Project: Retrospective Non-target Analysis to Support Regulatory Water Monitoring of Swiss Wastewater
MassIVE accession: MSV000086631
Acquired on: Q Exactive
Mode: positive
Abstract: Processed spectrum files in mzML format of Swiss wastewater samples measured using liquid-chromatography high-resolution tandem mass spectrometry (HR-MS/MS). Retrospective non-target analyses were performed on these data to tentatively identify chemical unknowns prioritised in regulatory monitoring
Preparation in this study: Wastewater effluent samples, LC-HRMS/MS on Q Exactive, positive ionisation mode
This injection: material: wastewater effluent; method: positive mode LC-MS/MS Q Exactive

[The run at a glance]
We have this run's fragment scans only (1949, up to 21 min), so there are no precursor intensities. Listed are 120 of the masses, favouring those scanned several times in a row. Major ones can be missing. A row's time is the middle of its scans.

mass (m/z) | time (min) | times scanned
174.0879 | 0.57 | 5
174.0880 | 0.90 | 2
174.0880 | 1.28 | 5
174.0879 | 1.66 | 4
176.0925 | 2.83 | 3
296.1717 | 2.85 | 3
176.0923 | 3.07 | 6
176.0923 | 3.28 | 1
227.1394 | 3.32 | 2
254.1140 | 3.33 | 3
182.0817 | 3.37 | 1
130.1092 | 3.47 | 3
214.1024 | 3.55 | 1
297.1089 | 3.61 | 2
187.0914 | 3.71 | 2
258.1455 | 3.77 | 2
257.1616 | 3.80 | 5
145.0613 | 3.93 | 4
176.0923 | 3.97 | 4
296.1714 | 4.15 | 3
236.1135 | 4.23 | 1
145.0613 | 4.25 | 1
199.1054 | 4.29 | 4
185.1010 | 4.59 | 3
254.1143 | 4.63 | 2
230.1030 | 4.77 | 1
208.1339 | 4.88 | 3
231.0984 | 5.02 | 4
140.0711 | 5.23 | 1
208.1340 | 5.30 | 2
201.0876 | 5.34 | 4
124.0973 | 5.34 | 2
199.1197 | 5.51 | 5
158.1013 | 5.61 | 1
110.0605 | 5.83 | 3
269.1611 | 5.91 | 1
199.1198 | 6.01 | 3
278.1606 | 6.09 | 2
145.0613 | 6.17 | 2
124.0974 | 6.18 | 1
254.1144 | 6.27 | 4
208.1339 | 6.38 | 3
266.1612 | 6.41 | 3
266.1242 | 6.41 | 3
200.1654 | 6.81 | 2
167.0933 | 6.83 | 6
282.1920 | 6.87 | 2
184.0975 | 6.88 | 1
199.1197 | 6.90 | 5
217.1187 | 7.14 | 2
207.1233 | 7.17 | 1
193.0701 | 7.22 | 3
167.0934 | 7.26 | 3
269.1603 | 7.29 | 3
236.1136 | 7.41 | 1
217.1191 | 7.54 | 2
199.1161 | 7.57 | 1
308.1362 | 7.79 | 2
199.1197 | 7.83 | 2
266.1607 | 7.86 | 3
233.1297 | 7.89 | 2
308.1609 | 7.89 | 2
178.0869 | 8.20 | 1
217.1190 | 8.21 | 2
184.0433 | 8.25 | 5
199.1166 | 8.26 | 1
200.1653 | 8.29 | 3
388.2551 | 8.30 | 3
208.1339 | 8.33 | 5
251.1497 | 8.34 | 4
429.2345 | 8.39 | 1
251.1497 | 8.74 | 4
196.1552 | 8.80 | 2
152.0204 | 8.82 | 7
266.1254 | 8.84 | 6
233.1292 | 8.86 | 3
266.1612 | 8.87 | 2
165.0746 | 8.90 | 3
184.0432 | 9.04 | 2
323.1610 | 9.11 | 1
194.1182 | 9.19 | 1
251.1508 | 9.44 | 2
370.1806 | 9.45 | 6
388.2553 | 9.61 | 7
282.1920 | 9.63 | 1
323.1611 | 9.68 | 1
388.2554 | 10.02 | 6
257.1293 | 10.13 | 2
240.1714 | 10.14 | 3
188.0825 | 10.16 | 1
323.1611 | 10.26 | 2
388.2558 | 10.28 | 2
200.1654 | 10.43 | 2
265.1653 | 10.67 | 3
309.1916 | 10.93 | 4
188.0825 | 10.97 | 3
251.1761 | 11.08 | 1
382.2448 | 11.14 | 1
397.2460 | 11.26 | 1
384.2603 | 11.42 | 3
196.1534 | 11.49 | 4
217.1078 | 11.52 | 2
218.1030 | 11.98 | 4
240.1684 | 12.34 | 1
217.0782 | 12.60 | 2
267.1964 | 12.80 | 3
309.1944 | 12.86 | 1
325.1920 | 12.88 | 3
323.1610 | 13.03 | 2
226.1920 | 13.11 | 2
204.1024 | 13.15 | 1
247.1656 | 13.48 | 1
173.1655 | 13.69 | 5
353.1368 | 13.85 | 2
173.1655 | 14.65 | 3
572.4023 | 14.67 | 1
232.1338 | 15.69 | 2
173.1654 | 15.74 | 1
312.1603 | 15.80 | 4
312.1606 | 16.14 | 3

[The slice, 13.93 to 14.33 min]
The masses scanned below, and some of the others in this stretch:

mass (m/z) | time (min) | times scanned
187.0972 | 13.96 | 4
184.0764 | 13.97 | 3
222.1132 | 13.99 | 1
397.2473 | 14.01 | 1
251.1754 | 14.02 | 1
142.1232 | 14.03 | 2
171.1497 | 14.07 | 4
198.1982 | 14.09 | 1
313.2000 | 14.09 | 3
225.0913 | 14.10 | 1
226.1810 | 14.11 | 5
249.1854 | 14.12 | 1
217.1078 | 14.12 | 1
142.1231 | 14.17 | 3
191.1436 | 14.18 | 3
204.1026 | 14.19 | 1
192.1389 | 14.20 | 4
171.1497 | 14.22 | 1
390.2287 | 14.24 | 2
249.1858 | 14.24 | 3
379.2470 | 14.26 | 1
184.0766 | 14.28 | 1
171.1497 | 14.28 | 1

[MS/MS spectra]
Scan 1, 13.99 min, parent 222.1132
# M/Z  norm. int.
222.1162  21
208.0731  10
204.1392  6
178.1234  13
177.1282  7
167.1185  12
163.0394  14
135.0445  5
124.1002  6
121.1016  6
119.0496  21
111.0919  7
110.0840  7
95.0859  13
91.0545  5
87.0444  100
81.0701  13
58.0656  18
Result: The ion is C12H16NO3+. Estimated probability 0.98.

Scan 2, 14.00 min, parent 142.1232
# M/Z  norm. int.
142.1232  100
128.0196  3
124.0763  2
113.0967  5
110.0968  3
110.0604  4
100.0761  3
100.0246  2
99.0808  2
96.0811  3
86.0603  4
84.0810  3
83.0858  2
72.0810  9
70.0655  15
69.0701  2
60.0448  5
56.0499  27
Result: The ion is C8H16NO+. Estimated probability 1.00.

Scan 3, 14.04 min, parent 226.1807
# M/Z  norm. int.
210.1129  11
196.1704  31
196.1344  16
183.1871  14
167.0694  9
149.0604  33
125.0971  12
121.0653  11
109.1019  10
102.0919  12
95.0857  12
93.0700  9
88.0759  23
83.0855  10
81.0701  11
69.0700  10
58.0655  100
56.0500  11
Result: The ion is C13H24NO2+. Estimated probability 1.00.

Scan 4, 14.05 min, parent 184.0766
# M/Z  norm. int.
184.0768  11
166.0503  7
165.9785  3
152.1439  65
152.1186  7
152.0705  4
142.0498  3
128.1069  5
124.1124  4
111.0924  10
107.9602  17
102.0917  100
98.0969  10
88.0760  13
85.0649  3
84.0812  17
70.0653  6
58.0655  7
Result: Small ions: 111.0924 C6H11N2+, 88.0760 C4H10NO+, 58.0655 C3H8N+.

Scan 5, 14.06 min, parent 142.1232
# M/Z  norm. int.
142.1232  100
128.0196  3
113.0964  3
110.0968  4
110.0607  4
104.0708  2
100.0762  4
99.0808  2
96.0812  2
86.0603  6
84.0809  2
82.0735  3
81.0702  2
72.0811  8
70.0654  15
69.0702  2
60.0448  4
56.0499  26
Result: The ion is C8H16NO+. Estimated probability 1.00.

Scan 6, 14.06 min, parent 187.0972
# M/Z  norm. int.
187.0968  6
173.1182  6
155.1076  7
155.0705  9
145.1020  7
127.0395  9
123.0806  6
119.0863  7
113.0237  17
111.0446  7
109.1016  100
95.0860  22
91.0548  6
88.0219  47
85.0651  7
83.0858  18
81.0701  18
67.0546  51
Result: C9H15O4+; most likely C9H14O4 as [M+H]+. No structure assigned. Estimated probability 0.88.

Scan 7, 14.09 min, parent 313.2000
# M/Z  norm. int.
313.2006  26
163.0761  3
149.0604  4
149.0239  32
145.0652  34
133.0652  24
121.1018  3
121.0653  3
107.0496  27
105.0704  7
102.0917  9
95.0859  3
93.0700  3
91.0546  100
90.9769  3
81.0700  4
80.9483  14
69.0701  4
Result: Small ions: 107.0496 C7H7O+, 105.0704 C8H9+, 102.0917 C5H12NO+, 91.0546 C7H7+.

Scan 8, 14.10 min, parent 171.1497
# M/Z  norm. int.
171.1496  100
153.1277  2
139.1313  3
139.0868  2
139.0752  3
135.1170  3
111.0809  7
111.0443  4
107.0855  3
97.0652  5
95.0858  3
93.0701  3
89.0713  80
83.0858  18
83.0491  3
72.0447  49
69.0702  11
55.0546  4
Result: Tentatively 3-Cyclohexyl-1,1-dimethylurea, CN(C)C(=O)NC1CCCCC1 (C9H18N2O, [M+H]+). Estimated probability 0.60.
Possible structures for C9H18N2O [M+H]+ (probability):
0.60 3-Cyclohexyl-1,1-dimethylurea, CN(C)C(=O)NC1CCCCC1
0.40 not listed

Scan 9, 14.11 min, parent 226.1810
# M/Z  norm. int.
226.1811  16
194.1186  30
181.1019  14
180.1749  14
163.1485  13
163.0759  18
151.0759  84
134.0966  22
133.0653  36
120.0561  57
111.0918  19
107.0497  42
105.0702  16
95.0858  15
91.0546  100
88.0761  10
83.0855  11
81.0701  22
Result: C13H24NO2+; most likely C13H23NO2 as [M+H]+. No structure assigned.

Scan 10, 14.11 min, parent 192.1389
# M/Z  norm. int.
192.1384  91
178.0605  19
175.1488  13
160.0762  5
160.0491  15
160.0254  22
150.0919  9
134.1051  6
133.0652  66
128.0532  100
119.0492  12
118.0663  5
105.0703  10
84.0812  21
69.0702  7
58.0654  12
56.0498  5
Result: The ion is C12H18NO+.

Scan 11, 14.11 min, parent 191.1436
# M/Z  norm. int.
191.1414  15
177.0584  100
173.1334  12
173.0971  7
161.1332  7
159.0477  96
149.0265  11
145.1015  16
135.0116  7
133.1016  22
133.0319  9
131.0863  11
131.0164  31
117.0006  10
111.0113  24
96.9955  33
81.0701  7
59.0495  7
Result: Tentative composition C13H19O+. Some main peaks are unassigned, so the spectrum may be mixed.

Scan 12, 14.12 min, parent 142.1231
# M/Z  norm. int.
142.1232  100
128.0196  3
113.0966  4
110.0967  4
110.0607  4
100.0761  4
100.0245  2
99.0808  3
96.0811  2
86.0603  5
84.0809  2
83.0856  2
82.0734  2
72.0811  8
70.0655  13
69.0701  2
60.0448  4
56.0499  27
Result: The ion is C8H16NO+. Estimated probability 1.00.

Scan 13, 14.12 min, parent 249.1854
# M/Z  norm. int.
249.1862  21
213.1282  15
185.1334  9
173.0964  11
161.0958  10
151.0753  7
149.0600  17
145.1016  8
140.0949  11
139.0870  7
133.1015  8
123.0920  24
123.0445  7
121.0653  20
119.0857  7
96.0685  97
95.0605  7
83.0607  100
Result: The ion is C16H25O2+. This scan alone may not settle the call.

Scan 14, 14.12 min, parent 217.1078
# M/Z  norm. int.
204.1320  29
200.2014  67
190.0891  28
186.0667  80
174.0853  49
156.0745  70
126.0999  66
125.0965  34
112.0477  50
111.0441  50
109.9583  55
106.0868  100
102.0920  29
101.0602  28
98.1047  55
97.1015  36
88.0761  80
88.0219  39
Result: Neutral losses: CH5N to 186.0667. Small ions: 125.0965 C8H13O+, 111.0441 C6H7O2+, 106.0868 C4H12NO2+, 97.1015 C7H13+, 88.0761 C4H10NO+.

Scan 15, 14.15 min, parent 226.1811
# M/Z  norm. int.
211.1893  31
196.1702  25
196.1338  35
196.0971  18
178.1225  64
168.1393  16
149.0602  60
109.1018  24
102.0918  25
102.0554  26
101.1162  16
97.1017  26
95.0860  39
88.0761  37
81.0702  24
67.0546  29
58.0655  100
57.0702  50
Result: The ion is C13H24NO2+. Estimated probability 1.00.

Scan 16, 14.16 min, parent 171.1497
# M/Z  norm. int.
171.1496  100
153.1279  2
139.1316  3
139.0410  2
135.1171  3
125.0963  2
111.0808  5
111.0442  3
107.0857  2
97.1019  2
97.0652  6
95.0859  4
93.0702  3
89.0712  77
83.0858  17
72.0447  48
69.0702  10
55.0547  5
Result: Tentatively 3-Cyclohexyl-1,1-dimethylurea, CN(C)C(=O)NC1CCCCC1 (C9H18N2O, [M+H]+). Estimated probability 0.60.
Possible structures for C9H18N2O [M+H]+ (probability):
0.60 3-Cyclohexyl-1,1-dimethylurea, CN(C)C(=O)NC1CCCCC1
0.40 not listed

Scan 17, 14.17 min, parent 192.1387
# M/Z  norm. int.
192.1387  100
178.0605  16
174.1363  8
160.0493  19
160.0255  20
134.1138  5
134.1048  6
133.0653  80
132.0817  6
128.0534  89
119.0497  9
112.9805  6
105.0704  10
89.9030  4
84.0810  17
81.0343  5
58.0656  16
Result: The ion is C12H18NO+.

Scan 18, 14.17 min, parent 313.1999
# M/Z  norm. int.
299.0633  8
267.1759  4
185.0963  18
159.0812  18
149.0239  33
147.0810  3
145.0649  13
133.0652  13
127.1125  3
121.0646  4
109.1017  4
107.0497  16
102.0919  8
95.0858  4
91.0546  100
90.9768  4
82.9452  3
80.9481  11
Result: Small ions: 107.0497 C7H7O+, 102.0919 C5H12NO+, 91.0546 C7H7+.

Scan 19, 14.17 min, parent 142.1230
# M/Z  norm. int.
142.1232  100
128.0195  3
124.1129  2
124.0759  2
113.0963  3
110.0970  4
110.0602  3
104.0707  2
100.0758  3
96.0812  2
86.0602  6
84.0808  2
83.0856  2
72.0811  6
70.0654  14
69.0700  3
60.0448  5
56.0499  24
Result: The ion is C8H16NO+. Estimated probability 1.00.

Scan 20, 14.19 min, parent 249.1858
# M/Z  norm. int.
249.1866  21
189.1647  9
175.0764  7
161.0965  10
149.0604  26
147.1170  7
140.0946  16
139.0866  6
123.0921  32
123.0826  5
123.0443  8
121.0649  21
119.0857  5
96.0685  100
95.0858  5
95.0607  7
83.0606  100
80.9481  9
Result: The ion is C16H25O2+. This scan alone may not settle the call.

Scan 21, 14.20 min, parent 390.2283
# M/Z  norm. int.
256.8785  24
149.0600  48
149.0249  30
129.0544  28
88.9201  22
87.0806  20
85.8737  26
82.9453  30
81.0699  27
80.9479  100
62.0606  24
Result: Small ions: 87.0806 C5H11O+, 81.0699 C6H9+, 62.0606 C2H8NO+.

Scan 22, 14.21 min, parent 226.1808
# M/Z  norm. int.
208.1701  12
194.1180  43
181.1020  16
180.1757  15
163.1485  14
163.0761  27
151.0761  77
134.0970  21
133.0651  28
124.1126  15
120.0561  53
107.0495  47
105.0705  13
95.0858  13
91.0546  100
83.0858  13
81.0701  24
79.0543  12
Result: C13H24NO2+; most likely C13H23NO2 as [M+H]+. No structure assigned.

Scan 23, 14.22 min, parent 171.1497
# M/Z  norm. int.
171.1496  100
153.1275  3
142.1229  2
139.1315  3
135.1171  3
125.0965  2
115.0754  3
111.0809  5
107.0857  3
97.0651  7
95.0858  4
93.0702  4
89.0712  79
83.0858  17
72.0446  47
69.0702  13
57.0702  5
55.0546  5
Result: Tentatively 3-Cyclohexyl-1,1-dimethylurea, CN(C)C(=O)NC1CCCCC1 (C9H18N2O, [M+H]+). Estimated probability 0.60.
Possible structures for C9H18N2O [M+H]+ (probability):
0.60 3-Cyclohexyl-1,1-dimethylurea, CN(C)C(=O)NC1CCCCC1
0.40 not listed

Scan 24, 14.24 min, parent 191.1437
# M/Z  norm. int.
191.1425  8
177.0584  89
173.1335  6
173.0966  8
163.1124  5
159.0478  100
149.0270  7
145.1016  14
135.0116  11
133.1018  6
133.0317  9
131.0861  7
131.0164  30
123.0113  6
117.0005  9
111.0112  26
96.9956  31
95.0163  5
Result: Tentative composition C13H19O+. Some main peaks are unassigned, so the spectrum may be mixed.

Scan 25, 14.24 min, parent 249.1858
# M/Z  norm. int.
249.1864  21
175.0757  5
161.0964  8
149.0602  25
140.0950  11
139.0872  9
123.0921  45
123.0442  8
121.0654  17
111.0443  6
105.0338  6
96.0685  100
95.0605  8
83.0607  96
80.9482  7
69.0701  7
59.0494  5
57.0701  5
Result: The ion is C16H25O2+. This scan alone may not settle the call.

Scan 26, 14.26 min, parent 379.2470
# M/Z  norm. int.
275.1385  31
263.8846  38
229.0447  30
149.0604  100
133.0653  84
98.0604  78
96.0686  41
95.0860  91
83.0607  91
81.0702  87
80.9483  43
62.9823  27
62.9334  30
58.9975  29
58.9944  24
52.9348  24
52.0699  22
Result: Small ions: 98.0604 C5H8NO+, 95.0860 C7H11+, 83.0607 C4H7N2+, 81.0702 C6H9+.

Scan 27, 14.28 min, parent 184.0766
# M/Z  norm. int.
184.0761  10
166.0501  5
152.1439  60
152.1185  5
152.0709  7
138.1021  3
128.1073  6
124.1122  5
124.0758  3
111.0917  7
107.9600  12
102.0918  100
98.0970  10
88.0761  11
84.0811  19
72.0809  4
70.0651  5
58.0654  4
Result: Small ions: 111.0917 C6H11N2+, 88.0761 C4H10NO+.

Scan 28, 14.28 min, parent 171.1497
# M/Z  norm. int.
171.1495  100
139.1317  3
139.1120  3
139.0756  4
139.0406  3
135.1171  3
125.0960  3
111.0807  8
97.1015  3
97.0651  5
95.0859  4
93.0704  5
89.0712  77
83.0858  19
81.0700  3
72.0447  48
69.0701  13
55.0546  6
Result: Tentatively 3-Cyclohexyl-1,1-dimethylurea, CN(C)C(=O)NC1CCCCC1 (C9H18N2O, [M+H]+). Estimated probability 0.60.
Possible structures for C9H18N2O [M+H]+ (probability):
0.60 3-Cyclohexyl-1,1-dimethylurea, CN(C)C(=O)NC1CCCCC1
0.40 not listed

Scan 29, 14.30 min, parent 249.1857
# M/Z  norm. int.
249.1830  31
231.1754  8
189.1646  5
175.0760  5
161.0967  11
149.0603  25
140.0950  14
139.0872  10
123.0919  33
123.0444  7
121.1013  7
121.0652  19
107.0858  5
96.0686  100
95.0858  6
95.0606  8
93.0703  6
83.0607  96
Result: The ion is C16H25O2+. This scan alone may not settle the call.

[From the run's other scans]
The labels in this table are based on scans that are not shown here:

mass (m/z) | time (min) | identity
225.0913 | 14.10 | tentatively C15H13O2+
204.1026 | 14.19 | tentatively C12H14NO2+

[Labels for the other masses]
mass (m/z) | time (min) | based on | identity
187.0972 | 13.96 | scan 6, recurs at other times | probably C9H14O4 [M+H]+ (perhaps background, or a peak's tail)
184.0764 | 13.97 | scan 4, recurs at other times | unknown (perhaps background, or a peak's tail)
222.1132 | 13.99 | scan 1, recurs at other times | C12H16NO3+ (perhaps background, or a peak's tail)
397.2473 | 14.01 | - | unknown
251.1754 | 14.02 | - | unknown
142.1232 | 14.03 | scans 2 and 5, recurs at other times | C8H16NO+ (perhaps background, or a peak's tail)
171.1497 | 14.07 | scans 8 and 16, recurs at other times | tentatively 3-Cyclohexyl-1,1-dimethylurea, C9H18N2O [M+H]+ (perhaps background, or a peak's tail)
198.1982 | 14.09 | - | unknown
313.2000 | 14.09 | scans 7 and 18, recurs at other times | unknown (perhaps background, or a peak's tail)
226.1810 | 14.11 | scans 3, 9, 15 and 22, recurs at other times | probably C13H23NO2 [M+H]+ (perhaps background, or a peak's tail)
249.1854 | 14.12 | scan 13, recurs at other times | probably C16H25O2+ (perhaps background, or a peak's tail)
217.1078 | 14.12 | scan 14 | unknown
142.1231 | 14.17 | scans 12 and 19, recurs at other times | C8H16NO+ (perhaps background, or a peak's tail)
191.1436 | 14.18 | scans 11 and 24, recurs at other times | tentatively C13H19O+ (the spectrum may be mixed) (perhaps background, or a peak's tail)
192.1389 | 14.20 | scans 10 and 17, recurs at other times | probably C12H18NO+ (perhaps background, or a peak's tail)
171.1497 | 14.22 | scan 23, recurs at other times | tentatively 3-Cyclohexyl-1,1-dimethylurea, C9H18N2O [M+H]+ (perhaps background, or a peak's tail)
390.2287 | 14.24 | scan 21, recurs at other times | unknown (perhaps background, or a peak's tail)
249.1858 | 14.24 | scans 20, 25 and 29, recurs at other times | probably C16H25O2+ (perhaps background, or a peak's tail)
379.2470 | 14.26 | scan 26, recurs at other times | unknown (perhaps background, or a peak's tail)
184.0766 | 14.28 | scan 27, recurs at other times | unknown (perhaps background, or a peak's tail)
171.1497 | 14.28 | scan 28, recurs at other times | tentatively 3-Cyclohexyl-1,1-dimethylurea, C9H18N2O [M+H]+ (perhaps background, or a peak's tail)